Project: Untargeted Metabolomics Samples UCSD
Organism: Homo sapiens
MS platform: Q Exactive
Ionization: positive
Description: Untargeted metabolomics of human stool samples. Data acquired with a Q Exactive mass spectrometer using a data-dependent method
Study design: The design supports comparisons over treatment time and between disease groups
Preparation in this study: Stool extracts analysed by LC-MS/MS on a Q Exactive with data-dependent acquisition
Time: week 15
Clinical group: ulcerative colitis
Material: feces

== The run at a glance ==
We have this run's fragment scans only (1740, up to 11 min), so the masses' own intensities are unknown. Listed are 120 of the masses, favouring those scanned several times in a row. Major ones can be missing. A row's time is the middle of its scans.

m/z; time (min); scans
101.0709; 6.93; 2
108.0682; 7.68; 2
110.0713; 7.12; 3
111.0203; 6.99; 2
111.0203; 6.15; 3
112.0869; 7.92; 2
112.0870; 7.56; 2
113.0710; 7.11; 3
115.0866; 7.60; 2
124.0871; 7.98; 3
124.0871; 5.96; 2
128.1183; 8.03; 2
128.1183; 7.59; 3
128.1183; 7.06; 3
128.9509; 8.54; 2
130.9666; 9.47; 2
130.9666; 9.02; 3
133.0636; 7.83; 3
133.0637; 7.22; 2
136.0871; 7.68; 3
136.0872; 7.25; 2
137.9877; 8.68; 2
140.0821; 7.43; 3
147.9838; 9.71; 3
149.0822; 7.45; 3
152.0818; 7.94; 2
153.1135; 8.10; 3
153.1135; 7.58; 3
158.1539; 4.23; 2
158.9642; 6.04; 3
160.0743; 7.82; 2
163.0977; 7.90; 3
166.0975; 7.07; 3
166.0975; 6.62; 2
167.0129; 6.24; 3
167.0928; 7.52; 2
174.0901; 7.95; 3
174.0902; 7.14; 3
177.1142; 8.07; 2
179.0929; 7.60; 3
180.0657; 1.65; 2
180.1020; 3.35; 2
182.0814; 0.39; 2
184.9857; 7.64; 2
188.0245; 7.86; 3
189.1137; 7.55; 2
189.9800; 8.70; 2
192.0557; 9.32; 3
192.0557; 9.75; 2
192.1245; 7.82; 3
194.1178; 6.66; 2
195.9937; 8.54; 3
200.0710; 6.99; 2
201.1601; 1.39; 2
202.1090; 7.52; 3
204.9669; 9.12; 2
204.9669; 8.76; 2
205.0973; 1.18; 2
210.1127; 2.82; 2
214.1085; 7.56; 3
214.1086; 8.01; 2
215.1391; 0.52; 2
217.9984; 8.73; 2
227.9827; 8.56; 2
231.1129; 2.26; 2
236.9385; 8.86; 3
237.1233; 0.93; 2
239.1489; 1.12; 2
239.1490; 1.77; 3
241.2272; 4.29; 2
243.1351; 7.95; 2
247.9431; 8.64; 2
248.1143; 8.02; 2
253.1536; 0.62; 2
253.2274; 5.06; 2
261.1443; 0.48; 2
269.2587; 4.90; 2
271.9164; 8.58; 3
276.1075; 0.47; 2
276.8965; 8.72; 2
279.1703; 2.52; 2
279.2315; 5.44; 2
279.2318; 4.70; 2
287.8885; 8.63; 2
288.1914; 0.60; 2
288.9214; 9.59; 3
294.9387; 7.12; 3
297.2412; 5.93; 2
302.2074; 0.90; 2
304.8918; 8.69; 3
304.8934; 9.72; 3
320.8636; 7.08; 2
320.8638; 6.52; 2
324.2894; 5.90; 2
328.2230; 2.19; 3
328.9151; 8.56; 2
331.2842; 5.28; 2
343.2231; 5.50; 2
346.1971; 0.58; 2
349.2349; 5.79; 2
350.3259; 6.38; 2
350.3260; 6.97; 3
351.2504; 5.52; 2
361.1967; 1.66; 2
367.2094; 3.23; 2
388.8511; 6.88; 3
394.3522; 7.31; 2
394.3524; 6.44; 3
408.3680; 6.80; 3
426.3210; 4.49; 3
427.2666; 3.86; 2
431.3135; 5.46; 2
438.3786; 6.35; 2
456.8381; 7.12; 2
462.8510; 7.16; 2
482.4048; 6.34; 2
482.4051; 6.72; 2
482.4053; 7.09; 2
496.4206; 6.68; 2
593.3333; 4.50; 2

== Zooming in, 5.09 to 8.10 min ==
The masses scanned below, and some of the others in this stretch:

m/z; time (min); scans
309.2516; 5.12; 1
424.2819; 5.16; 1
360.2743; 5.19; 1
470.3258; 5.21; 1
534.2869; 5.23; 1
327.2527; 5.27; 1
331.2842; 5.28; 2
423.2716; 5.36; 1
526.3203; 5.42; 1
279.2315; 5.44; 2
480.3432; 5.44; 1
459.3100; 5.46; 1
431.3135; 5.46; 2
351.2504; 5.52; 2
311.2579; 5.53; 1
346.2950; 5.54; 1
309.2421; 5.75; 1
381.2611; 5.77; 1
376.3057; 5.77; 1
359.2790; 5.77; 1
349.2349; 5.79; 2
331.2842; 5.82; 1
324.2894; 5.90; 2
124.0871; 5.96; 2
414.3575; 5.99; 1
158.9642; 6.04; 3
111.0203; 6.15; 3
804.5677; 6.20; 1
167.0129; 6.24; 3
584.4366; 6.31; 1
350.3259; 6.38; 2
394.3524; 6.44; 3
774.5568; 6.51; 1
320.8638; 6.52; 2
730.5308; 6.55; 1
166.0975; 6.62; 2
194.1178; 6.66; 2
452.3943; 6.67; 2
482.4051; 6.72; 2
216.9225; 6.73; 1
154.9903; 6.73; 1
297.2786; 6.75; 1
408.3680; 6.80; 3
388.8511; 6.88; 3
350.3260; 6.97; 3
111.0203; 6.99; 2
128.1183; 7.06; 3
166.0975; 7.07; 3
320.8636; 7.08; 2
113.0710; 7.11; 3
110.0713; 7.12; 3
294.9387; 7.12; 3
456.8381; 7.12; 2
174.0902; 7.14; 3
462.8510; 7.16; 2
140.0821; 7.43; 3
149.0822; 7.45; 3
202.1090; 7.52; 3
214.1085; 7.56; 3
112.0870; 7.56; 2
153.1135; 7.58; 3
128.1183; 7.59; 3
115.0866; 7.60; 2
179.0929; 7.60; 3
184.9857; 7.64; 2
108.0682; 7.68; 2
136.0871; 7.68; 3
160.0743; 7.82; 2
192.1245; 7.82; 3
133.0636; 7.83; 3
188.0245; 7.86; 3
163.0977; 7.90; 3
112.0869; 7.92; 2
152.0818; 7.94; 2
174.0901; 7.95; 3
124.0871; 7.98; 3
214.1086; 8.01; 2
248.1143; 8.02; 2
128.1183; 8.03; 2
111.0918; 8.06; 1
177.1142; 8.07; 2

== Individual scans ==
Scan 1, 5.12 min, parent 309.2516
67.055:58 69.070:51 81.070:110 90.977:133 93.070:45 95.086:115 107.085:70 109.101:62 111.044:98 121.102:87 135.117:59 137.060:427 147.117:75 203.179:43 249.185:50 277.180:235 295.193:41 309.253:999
Fragments with one fitting formula: 109.101 C8H13+, 107.085 C8H11+, 95.086 C7H11+, 93.070 C7H9+, 81.070 C6H9+, 69.070 C5H9+, 67.055 C5H7+.

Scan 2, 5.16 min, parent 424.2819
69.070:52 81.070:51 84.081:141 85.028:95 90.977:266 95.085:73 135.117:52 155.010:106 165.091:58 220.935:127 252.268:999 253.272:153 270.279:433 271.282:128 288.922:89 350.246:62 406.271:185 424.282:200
Tentative composition C20H43NO6P+. Estimated probability 0.69. Likely class: Glycerophospholipids.
Peak formulas, by exact mass: m/z 69.070 C5H9+ | m/z 81.070 C6H9+ | m/z 84.081 C5H10N+ | m/z 85.028 C4H5O2+ | m/z 95.085 C7H11+ | m/z 135.117 C10H15+ | m/z 155.010 C3H8O5P+ | m/z 165.091 C10H13O2+ | m/z 252.268 C17H34N+ | m/z 270.279 C17H36NO+ | m/z 350.246 C17H37NO4P+ (loss of C3H6O2) | m/z 406.271 C20H41NO5P+ (loss of H2O) | m/z 424.282 precursor

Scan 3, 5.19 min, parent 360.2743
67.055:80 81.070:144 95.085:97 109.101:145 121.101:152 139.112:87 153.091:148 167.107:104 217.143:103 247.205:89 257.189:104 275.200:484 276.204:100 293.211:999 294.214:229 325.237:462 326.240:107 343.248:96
The ion is C19H38NO5+. Estimated probability 1.00.
Peak formulas, by exact mass: m/z 67.055 C5H7+ | m/z 81.070 C6H9+ | m/z 95.085 C7H11+ | m/z 109.101 C8H13+ | m/z 121.101 C9H13+ | m/z 139.112 C9H15O+ | m/z 153.091 C9H13O2+ | m/z 167.107 C10H15O2+ | m/z 217.143 C11H21O4+ | m/z 247.205 C17H27O+ | m/z 257.189 C18H25O+ | m/z 275.200 C18H27O2+ | m/z 293.211 C18H29O3+ | m/z 325.237 C19H33O4+ (loss of H2O + NH3) | m/z 343.248 C19H35O5+ (loss of NH3)

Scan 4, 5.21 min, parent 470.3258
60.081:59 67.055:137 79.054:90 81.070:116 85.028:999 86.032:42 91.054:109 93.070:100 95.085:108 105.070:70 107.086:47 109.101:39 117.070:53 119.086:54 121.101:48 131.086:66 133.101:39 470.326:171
The ion is C29H44NO4+. Estimated probability 0.99. Likely class: Fatty Acyls.
Peak formulas, by exact mass: m/z 60.081 C3H10N+ | m/z 67.055 C5H7+ | m/z 79.054 C6H7+ | m/z 81.070 C6H9+ | m/z 85.028 C4H5O2+ | m/z 91.054 C7H7+ | m/z 93.070 C7H9+ | m/z 95.085 C7H11+ | m/z 105.070 C8H9+ | m/z 107.086 C8H11+ | m/z 117.070 C9H9+ | m/z 119.086 C9H11+ | m/z 121.101 C9H13+ | m/z 131.086 C10H11+ | m/z 470.326 precursor

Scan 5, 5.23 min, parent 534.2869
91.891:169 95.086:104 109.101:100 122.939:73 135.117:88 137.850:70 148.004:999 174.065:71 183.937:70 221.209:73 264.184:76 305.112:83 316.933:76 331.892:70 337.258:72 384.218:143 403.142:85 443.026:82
Tentative composition C27H45NNaO6S+. Estimated probability 0.82.
Peak formulas, by exact mass: m/z 95.086 C7H11+ | m/z 109.101 C8H13+ | m/z 135.117 C10H15+ | m/z 148.004 C2H7NNaO3S+ | m/z 337.258 C17H37O6+ | m/z 384.218 C18H35NNaO4S+

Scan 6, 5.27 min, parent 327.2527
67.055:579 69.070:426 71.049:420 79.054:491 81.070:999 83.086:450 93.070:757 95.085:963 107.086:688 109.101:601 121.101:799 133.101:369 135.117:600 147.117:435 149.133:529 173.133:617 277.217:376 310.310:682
Ion C19H35O4+, likely [M+H]+ of C19H34O4; structure open. Estimated probability 0.80. Likely class: Fatty Acyls.
Peak formulas, by exact mass: m/z 67.055 C5H7+ | m/z 69.070 C5H9+ | m/z 71.049 C4H7O+ | m/z 79.054 C6H7+ | m/z 81.070 C6H9+ | m/z 83.086 C6H11+ | m/z 93.070 C7H9+ | m/z 95.085 C7H11+ | m/z 107.086 C8H11+ | m/z 109.101 C8H13+ | m/z 121.101 C9H13+ | m/z 133.101 C10H13+ | m/z 135.117 C10H15+ | m/z 147.117 C11H15+ | m/z 149.133 C11H17+ | m/z 173.133 C13H17+ | m/z 277.217 C18H29O2+

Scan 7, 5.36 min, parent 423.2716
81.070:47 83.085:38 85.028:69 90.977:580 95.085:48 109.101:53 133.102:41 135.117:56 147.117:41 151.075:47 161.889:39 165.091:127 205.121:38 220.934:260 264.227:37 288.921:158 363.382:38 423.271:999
Fragments with one fitting formula: 147.117 C11H15+, 135.117 C10H15+, 133.102 C10H13+, 109.101 C8H13+, 95.085 C7H11+, 85.028 C4H5O2+, 83.085 C6H11+, 81.070 C6H9+.

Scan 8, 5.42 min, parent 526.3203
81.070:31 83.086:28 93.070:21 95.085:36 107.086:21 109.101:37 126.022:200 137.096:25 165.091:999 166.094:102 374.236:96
Ion C28H48NO6S+, likely [M+H]+ of C28H47NO6S; structure open. Estimated probability 0.88. Likely class: Prenol lipids.
Candidates for C28H47NO6S [M+H]+, with the chance of each: Cc1c(C)c2c(c(C)c1O)CCC(C)(CCCC(C)CCCC(C)CCC(=O)NCCS(=O)(=O)O)O2 (in silico): 0.17 | other: 0.83
Peak formulas, by exact mass: m/z 126.022 C2H8NO3S+ | m/z 165.091 C10H13O2+ | m/z 374.236 C19H36NO4S+

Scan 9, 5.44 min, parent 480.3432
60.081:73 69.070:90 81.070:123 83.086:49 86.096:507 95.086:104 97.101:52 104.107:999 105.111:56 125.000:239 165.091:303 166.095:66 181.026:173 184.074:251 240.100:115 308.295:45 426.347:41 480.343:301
Ion C24H51NO6P+, likely [M+H]+ of C24H50NO6P; structure open. Estimated probability 0.96. Likely class: Glycerophospholipids.
Peak formulas, by exact mass: m/z 60.081 C3H10N+ | m/z 69.070 C5H9+ | m/z 81.070 C6H9+ | m/z 83.086 C6H11+ | m/z 86.096 C5H12N+ | m/z 95.086 C7H11+ | m/z 97.101 C7H13+ | m/z 104.107 C5H14NO+ | m/z 125.000 C2H6O4P+ | m/z 165.091 C10H13O2+ | m/z 181.026 C5H10O5P+ | m/z 184.074 C5H15NO4P+ | m/z 240.100 C8H19NO5P+ | m/z 308.295 C20H38NO+ | m/z 480.343 precursor

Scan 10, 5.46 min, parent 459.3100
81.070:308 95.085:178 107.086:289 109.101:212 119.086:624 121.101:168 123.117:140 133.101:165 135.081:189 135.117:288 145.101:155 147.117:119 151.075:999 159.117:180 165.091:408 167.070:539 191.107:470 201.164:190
Tentative composition C28H43O5+. Another ion of the same compound would help confirm this. Estimated probability 0.69.
Peak formulas, by exact mass: m/z 81.070 C6H9+ | m/z 95.085 C7H11+ | m/z 107.086 C8H11+ | m/z 109.101 C8H13+ | m/z 119.086 C9H11+ | m/z 121.101 C9H13+ | m/z 123.117 C9H15+ | m/z 133.101 C10H13+ | m/z 135.081 C9H11O+ | m/z 135.117 C10H15+ | m/z 145.101 C11H13+ | m/z 147.117 C11H15+ | m/z 151.075 C9H11O2+ | m/z 159.117 C12H15+ | m/z 165.091 C10H13O2+ | m/z 167.070 C9H11O3+ | m/z 191.107 C12H15O2+ | m/z 201.164 C15H21+

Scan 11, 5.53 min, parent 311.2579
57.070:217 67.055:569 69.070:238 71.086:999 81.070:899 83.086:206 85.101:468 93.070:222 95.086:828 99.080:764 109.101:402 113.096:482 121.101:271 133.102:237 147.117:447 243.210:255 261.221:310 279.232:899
The ion is C19H35O3+. Estimated probability 1.00.
Peak formulas, by exact mass: m/z 57.070 C4H9+ | m/z 67.055 C5H7+ | m/z 69.070 C5H9+ | m/z 71.086 C5H11+ | m/z 81.070 C6H9+ | m/z 83.086 C6H11+ | m/z 85.101 C6H13+ | m/z 93.070 C7H9+ | m/z 95.086 C7H11+ | m/z 99.080 C6H11O+ | m/z 109.101 C8H13+ | m/z 113.096 C7H13O+ | m/z 121.101 C9H13+ | m/z 133.102 C10H13+ | m/z 147.117 C11H15+ | m/z 243.210 C18H27+ | m/z 261.221 C18H29O+ | m/z 279.232 C18H31O2+ (loss of CH4O)

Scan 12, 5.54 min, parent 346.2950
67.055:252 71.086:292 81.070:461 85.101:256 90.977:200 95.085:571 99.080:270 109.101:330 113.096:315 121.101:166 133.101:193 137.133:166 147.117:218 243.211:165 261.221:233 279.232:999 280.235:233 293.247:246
Ion C19H40NO4+, likely [M+NH4]+ of C19H36O4; structure open. Estimated probability 0.94.
Peak formulas, by exact mass: m/z 67.055 C5H7+ | m/z 71.086 C5H11+ | m/z 81.070 C6H9+ | m/z 85.101 C6H13+ | m/z 95.085 C7H11+ | m/z 99.080 C6H11O+ | m/z 109.101 C8H13+ | m/z 113.096 C7H13O+ | m/z 121.101 C9H13+ | m/z 133.101 C10H13+ | m/z 137.133 C10H17+ | m/z 147.117 C11H15+ | m/z 243.211 C18H27+ | m/z 261.221 C18H29O+ | m/z 279.232 C18H31O2+ | m/z 293.247 C19H33O2+ (loss of 2 H2O + NH3)

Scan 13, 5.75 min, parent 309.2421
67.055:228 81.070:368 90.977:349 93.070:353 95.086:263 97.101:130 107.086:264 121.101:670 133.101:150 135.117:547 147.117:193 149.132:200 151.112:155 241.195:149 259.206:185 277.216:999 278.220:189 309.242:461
The ion is C19H33O3+. Estimated probability 1.00. Likely class: Fatty Acyls.
Peak formulas, by exact mass: m/z 67.055 C5H7+ | m/z 81.070 C6H9+ | m/z 93.070 C7H9+ | m/z 95.086 C7H11+ | m/z 97.101 C7H13+ | m/z 107.086 C8H11+ | m/z 121.101 C9H13+ | m/z 133.101 C10H13+ | m/z 135.117 C10H15+ | m/z 147.117 C11H15+ | m/z 149.132 C11H17+ | m/z 151.112 C10H15O+ | m/z 241.195 C18H25+ | m/z 259.206 C18H27O+ | m/z 277.216 C18H29O2+ (loss of CH4O) | m/z 309.242 precursor

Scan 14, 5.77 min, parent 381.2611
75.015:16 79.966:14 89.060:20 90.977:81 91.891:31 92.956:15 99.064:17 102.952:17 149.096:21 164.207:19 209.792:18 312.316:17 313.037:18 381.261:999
The ion is C20H38NaO5+. Another ion of the same compound would help confirm this.

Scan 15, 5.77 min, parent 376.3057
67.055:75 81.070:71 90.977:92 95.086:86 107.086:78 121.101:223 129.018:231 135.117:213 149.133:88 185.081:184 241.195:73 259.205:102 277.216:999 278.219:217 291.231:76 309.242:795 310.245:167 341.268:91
Ion C20H42NO5+, likely [M+NH4]+ of C20H38O5; structure open. Estimated probability 0.96. Likely class: Fatty Acyls.
Candidates for C20H38O5 [M+NH4]+, with the chance of each: 9,10-dimethoxy-13-hydroxy-11-octadecenoic acid, CCCCCC(O)C=CC(OC)C(CCCCCCCC(=O)O)OC: 0.10 | 9,12-dimethoxy-13-hydroxy-10-octadecenoic acid, CCCCCC(O)C(C=CC(CCCCCCCC(=O)O)OC)OC: 0.03 | other: 0.87
Peak formulas, by exact mass: m/z 67.055 C5H7+ | m/z 81.070 C6H9+ | m/z 95.086 C7H11+ | m/z 107.086 C8H11+ | m/z 121.101 C9H13+ | m/z 129.018 C5H5O4+ | m/z 135.117 C10H15+ | m/z 149.133 C11H17+ | m/z 185.081 C9H13O4+ | m/z 259.205 C18H27O+ | m/z 277.216 C18H29O2+ | m/z 291.231 C19H31O2+ | m/z 309.242 C19H33O3+ | m/z 341.268 C20H37O4+ (loss of H2O + NH3)

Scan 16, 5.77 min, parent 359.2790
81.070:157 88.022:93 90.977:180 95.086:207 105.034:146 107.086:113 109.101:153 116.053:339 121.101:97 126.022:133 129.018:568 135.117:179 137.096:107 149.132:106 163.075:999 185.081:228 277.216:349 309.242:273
Comes out with scan 15, and together they fit one molecule, C20H38O5, as [M+NH4]+ there and [M+H]+ here. So this ion is probably C20H39O5+.
Peak formulas, by exact mass: m/z 81.070 C6H9+ | m/z 95.086 C7H11+ | m/z 105.034 C7H5O+ | m/z 107.086 C8H11+ | m/z 109.101 C8H13+ | m/z 121.101 C9H13+ | m/z 129.018 C5H5O4+ | m/z 135.117 C10H15+ | m/z 137.096 C9H13O+ | m/z 149.132 C11H17+ | m/z 163.075 C10H11O2+ | m/z 185.081 C9H13O4+ | m/z 277.216 C18H29O2+ | m/z 309.242 C19H33O3+

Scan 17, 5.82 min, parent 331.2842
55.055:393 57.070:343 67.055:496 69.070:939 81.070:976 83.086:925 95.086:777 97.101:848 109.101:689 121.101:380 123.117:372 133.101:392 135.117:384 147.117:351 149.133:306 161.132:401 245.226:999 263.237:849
Ion C19H39O4+, likely [M+H]+ of C19H38O4; structure open. Estimated probability 0.98. Likely class: Fatty Acyls.
Candidates for C19H38O4 [M+H]+, with the chance of each: methyl 9,18-dihydroxyoctadecanoate, COC(=O)CCCCCCCC(O)CCCCCCCCCO: 0.18 | methyl 10,18-dihydroxyoctadecanoate, COC(=O)CCCCCCCCC(O)CCCCCCCCO: 0.16 | methyl 9,10-dihydroxyoctadecanoate, CCCCCCCCC(O)C(O)CCCCCCCC(=O)OC: 0.04 | other: 0.62
Peak formulas, by exact mass: m/z 55.055 C4H7+ | m/z 57.070 C4H9+ | m/z 67.055 C5H7+ | m/z 69.070 C5H9+ | m/z 81.070 C6H9+ | m/z 83.086 C6H11+ | m/z 95.086 C7H11+ | m/z 97.101 C7H13+ | m/z 109.101 C8H13+ | m/z 121.101 C9H13+ | m/z 123.117 C9H15+ | m/z 133.101 C10H13+ | m/z 135.117 C10H15+ | m/z 147.117 C11H15+ | m/z 149.133 C11H17+ | m/z 161.132 C12H17+ | m/z 245.226 C18H29+ | m/z 263.237 C18H31O+

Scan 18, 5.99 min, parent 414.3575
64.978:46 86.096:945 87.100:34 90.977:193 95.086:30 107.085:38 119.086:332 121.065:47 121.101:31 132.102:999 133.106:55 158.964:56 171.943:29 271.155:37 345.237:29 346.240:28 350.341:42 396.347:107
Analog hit: 3-hydroxyhexadecanoyl leucine | CCCCCCCCCCCCCC(O)CC(=O)NC(CC(C)C)C(=O)O | [M+H]+ | delta +28.0313 | +C2H4. 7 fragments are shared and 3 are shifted. Likely C24H47NO4, observed as [M+H]+. Treat the relationship as a lead only.
Peak formulas, by exact mass: m/z 86.096 C5H12N+ | m/z 95.086 C7H11+ | m/z 107.085 C8H11+ | m/z 121.101 C9H13+ | m/z 132.102 C6H14NO2+ | m/z 350.341 C23H44NO+ (loss of CH2O2 + H2O) | m/z 396.347 C24H46NO3+ (loss of H2O)

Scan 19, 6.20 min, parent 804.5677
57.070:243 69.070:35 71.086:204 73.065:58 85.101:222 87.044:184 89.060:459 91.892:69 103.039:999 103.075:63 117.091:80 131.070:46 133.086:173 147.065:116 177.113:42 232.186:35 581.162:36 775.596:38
Ion C39H82NO15+, likely [M+NH4]+ of C39H78O15; structure open. Estimated probability 0.97. Likely class: Carboxylic acids and derivatives.
Candidates for C39H78O15 [M+NH4]+, with the chance of each: CCCCCCCCCCCCCOCCOCCOCCOCCOCCOCCOCCOCCOCCOCCOCCOCCOCC(=O)O: 0.44 | CCCCCCCCCCCCCOC(=O)COCCOCCOCCOCCOCCOCCOCCOCCOCCOCCOCCOCCO (in silico): 0.03 | CCCCCCCCCCCCOCCOCCOCCOCCOCCOCCOCCOCCOCCOCCOCCOCCOCC(=O)OC: 0.03 | other: 0.50
Peak formulas, by exact mass: m/z 57.070 C4H9+ | m/z 71.086 C5H11+ | m/z 73.065 C4H9O+ | m/z 85.101 C6H13+ | m/z 87.044 C4H7O2+ | m/z 89.060 C4H9O2+ | m/z 103.039 C4H7O3+ | m/z 103.075 C5H11O2+ | m/z 117.091 C6H13O2+ | m/z 131.070 C6H11O3+ | m/z 133.086 C6H13O3+ | m/z 147.065 C6H11O4+ | m/z 177.113 C8H17O4+

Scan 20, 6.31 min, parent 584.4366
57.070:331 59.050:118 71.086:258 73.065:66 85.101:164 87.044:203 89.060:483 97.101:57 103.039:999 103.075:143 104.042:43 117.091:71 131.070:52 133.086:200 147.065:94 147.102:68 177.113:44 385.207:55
Ion C29H62NO10+, likely [M+NH4]+ of C29H58O10; structure open. Estimated probability 0.98.
Candidates for C29H58O10 [M+NH4]+, with the chance of each: CCCCCCCCCCCCCOCCOCCOCCOCCOCCOCCOCCOCC(=O)O: 0.50 | other: 0.50
Peak formulas, by exact mass: m/z 57.070 C4H9+ | m/z 59.050 C3H7O+ | m/z 71.086 C5H11+ | m/z 73.065 C4H9O+ | m/z 85.101 C6H13+ | m/z 87.044 C4H7O2+ | m/z 89.060 C4H9O2+ | m/z 97.101 C7H13+ | m/z 103.039 C4H7O3+ | m/z 103.075 C5H11O2+ | m/z 117.091 C6H13O2+ | m/z 131.070 C6H11O3+ | m/z 133.086 C6H13O3+ | m/z 147.065 C6H11O4+ | m/z 147.102 C7H15O3+ | m/z 177.113 C8H17O4+ | m/z 385.207 C16H33O10+

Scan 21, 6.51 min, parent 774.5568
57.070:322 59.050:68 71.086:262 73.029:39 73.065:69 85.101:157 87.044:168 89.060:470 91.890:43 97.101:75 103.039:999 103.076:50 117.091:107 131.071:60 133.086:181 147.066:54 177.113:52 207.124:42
Ion C38H80NO14+, likely [M+NH4]+ of C38H76O14; structure open. Estimated probability 0.98. Likely class: Carboxylic acids and derivatives.
Peak formulas, by exact mass: m/z 57.070 C4H9+ | m/z 59.050 C3H7O+ | m/z 71.086 C5H11+ | m/z 73.065 C4H9O+ | m/z 85.101 C6H13+ | m/z 87.044 C4H7O2+ | m/z 89.060 C4H9O2+ | m/z 97.101 C7H13+ | m/z 103.039 C4H7O3+ | m/z 103.076 C5H11O2+ | m/z 117.091 C6H13O2+ | m/z 131.071 C6H11O3+ | m/z 133.086 C6H13O3+ | m/z 147.066 C6H11O4+ | m/z 177.113 C8H17O4+ | m/z 207.124 C9H19O5+

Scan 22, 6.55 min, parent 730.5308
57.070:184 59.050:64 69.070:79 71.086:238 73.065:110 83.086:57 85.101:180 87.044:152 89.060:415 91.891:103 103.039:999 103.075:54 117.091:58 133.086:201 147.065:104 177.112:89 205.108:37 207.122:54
Ion C36H76NO13+, likely [M+NH4]+ of C36H72O13; structure open. Estimated probability 0.99. Likely class: Carboxylic acids and derivatives.
Peak formulas, by exact mass: m/z 57.070 C4H9+ | m/z 59.050 C3H7O+ | m/z 69.070 C5H9+ | m/z 71.086 C5H11+ | m/z 73.065 C4H9O+ | m/z 83.086 C6H11+ | m/z 85.101 C6H13+ | m/z 87.044 C4H7O2+ | m/z 89.060 C4H9O2+ | m/z 103.039 C4H7O3+ | m/z 103.075 C5H11O2+ | m/z 117.091 C6H13O2+ | m/z 133.086 C6H13O3+ | m/z 147.065 C6H11O4+ | m/z 177.112 C8H17O4+ | m/z 207.122 C9H19O5+

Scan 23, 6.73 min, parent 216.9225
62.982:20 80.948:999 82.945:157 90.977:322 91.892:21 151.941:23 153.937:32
Probably not a sample metabolite as such: salt cluster ion, C2O2ClF3Na3+. Estimated probability 0.97.

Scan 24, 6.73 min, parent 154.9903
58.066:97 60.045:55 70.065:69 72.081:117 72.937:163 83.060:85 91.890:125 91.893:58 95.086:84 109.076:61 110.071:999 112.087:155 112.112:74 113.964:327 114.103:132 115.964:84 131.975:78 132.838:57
Probably not a sample metabolite as such: iron adduct ion, FeC4H7N2O+. A better scan would help confirm this. Estimated probability 0.94.

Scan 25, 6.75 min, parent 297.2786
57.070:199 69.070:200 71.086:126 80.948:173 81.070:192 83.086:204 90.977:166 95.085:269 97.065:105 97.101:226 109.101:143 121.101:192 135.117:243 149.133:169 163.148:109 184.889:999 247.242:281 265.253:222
The ion is C19H37O2+. Estimated probability 0.99. Likely class: Fatty Acyls.
Peak formulas, by exact mass: m/z 57.070 C4H9+ | m/z 69.070 C5H9+ | m/z 71.086 C5H11+ | m/z 81.070 C6H9+ | m/z 83.086 C6H11+ | m/z 95.085 C7H11+ | m/z 97.065 C6H9O+ | m/z 97.101 C7H13+ | m/z 109.101 C8H13+ | m/z 121.101 C9H13+ | m/z 135.117 C10H15+ | m/z 149.133 C11H17+ | m/z 163.148 C12H19+ | m/z 247.242 C18H31+ | m/z 265.253 C18H33O+ (loss of CH4O)

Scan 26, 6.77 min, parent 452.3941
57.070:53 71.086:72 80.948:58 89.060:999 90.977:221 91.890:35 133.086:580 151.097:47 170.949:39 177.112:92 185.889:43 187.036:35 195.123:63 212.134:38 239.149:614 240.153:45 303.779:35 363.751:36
[M+NH4]+ of C24H50O6; probably CCCCCCCCCCCCCCOCCOCCOCCOCCOCCO or a near isomer. Estimated probability 0.73. Likely class: Organooxygen compounds.
Peak formulas, by exact mass: m/z 57.070 C4H9+ | m/z 71.086 C5H11+ | m/z 151.097 C6H15O4+ | m/z 195.123 C8H19O5+ | m/z 239.149 C10H23O6+

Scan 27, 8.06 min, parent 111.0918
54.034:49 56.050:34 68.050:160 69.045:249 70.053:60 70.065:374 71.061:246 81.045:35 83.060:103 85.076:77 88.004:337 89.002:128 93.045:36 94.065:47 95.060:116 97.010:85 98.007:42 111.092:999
The ion is C6H11N2+. Estimated probability 1.00.
Peak formulas, by exact mass: m/z 54.034 C3H4N+ (loss of C3H7N) | m/z 56.050 C3H6N+ (loss of C3H5N) | m/z 68.050 C4H6N+ (loss of C2H5N) | m/z 69.045 C3H5N2+ (loss of C3H6) | m/z 70.065 C4H8N+ (loss of C2H3N) | m/z 71.061 C3H7N2+ (loss of C3H4) | m/z 81.045 C4H5N2+ (loss of C2H6) | m/z 83.060 C4H7N2+ (loss of C2H4) | m/z 85.076 C4H9N2+ (loss of C2H2) | m/z 94.065 C6H8N+ (loss of NH3) | m/z 95.060 C5H7N2+ (loss of CH4) | m/z 111.092 precursor

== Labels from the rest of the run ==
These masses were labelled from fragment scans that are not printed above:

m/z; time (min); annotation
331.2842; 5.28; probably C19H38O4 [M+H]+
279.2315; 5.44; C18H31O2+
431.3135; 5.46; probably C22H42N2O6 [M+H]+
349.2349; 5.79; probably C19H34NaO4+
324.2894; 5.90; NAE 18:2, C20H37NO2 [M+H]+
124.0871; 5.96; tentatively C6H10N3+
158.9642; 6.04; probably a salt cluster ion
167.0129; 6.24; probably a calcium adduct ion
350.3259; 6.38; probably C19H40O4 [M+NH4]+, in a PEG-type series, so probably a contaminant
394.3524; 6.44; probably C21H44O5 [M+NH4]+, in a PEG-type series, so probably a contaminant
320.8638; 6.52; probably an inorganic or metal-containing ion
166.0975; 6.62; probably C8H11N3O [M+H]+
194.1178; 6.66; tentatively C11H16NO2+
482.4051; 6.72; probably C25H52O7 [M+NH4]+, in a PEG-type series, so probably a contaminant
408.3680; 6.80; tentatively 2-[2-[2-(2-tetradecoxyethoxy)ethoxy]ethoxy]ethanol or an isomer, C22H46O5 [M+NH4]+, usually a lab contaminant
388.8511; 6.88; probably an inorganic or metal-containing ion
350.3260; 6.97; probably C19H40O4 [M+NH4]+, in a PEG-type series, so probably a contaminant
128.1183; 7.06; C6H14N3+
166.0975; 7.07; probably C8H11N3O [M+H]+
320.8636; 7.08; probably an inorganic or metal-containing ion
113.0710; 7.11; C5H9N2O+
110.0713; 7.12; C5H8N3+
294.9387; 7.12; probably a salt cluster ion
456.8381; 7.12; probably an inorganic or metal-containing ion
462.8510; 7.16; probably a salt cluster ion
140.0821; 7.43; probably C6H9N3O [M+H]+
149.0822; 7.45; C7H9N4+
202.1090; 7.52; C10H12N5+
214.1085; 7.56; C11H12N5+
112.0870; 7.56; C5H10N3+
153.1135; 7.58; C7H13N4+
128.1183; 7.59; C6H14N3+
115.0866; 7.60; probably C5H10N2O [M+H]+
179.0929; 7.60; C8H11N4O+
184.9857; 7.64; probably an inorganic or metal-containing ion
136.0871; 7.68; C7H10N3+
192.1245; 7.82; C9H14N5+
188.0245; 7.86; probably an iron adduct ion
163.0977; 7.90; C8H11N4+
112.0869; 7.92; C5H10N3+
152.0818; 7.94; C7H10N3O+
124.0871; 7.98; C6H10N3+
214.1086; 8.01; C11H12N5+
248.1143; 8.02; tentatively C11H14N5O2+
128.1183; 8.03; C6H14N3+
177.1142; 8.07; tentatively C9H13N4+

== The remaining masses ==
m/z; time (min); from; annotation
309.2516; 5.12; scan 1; unknown
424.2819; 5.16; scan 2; tentatively C20H43NO6P+
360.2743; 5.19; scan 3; C19H38NO5+
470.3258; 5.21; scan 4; C29H44NO4+
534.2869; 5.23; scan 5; tentatively C27H45NNaO6S+
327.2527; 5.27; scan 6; probably C19H34O4 [M+H]+
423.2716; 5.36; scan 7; unknown
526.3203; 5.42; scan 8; probably C28H47NO6S [M+H]+
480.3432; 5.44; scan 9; probably C24H50NO6P [M+H]+
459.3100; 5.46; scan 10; tentatively C28H43O5+
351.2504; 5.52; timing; probably [M+Na]+ of the molecule that gives 346.2950 (C19H36O4)
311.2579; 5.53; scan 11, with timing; probably [M+H-H2O]+ of the molecule that gives 346.2950 (C19H36O4)
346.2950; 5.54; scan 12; probably C19H36O4 [M+NH4]+
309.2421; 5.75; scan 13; C19H33O3+
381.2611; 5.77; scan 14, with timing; probably [M+Na]+ of the molecule that gives 376.3057 (C20H38O5)
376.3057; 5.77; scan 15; probably C20H38O5 [M+NH4]+
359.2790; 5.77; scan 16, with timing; probably [M+H]+ of the molecule that gives 376.3057 (C20H38O5)
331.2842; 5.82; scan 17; probably C19H38O4 [M+H]+
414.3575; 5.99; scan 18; probably C24H47NO4 [M+H]+
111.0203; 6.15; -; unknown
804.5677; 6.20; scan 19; probably C39H78O15 [M+NH4]+
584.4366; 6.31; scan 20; probably C29H58O10 [M+NH4]+
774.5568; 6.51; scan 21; probably C38H76O14 [M+NH4]+
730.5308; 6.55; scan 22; probably C36H72O13 [M+NH4]+
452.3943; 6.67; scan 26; likely CCCCCCCCCCCCCCOCCOCCOCCOCCOCCO or an isomer, C24H50O6 [M+NH4]+, usually a lab contaminant
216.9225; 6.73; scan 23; probably a salt cluster ion
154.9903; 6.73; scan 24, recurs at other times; probably an iron adduct ion (perhaps background, or a peak's tail)
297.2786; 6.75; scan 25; C19H37O2+
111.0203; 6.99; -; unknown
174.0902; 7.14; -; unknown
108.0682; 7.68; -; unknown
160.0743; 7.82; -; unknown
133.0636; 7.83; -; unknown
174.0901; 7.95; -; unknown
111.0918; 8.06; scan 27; C6H11N2+

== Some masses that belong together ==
- At 5.54 min, 3 masses probably come from one molecule, C19H36O4: 346.2950 [M+NH4]+, 351.2504 [M+Na]+ and 311.2579 [M+H-H2O]+.
- At 5.77 min, 3 masses probably come from one molecule, C20H38O5: 376.3057 [M+NH4]+, 359.2790 [M+H]+ and 381.2611 [M+Na]+.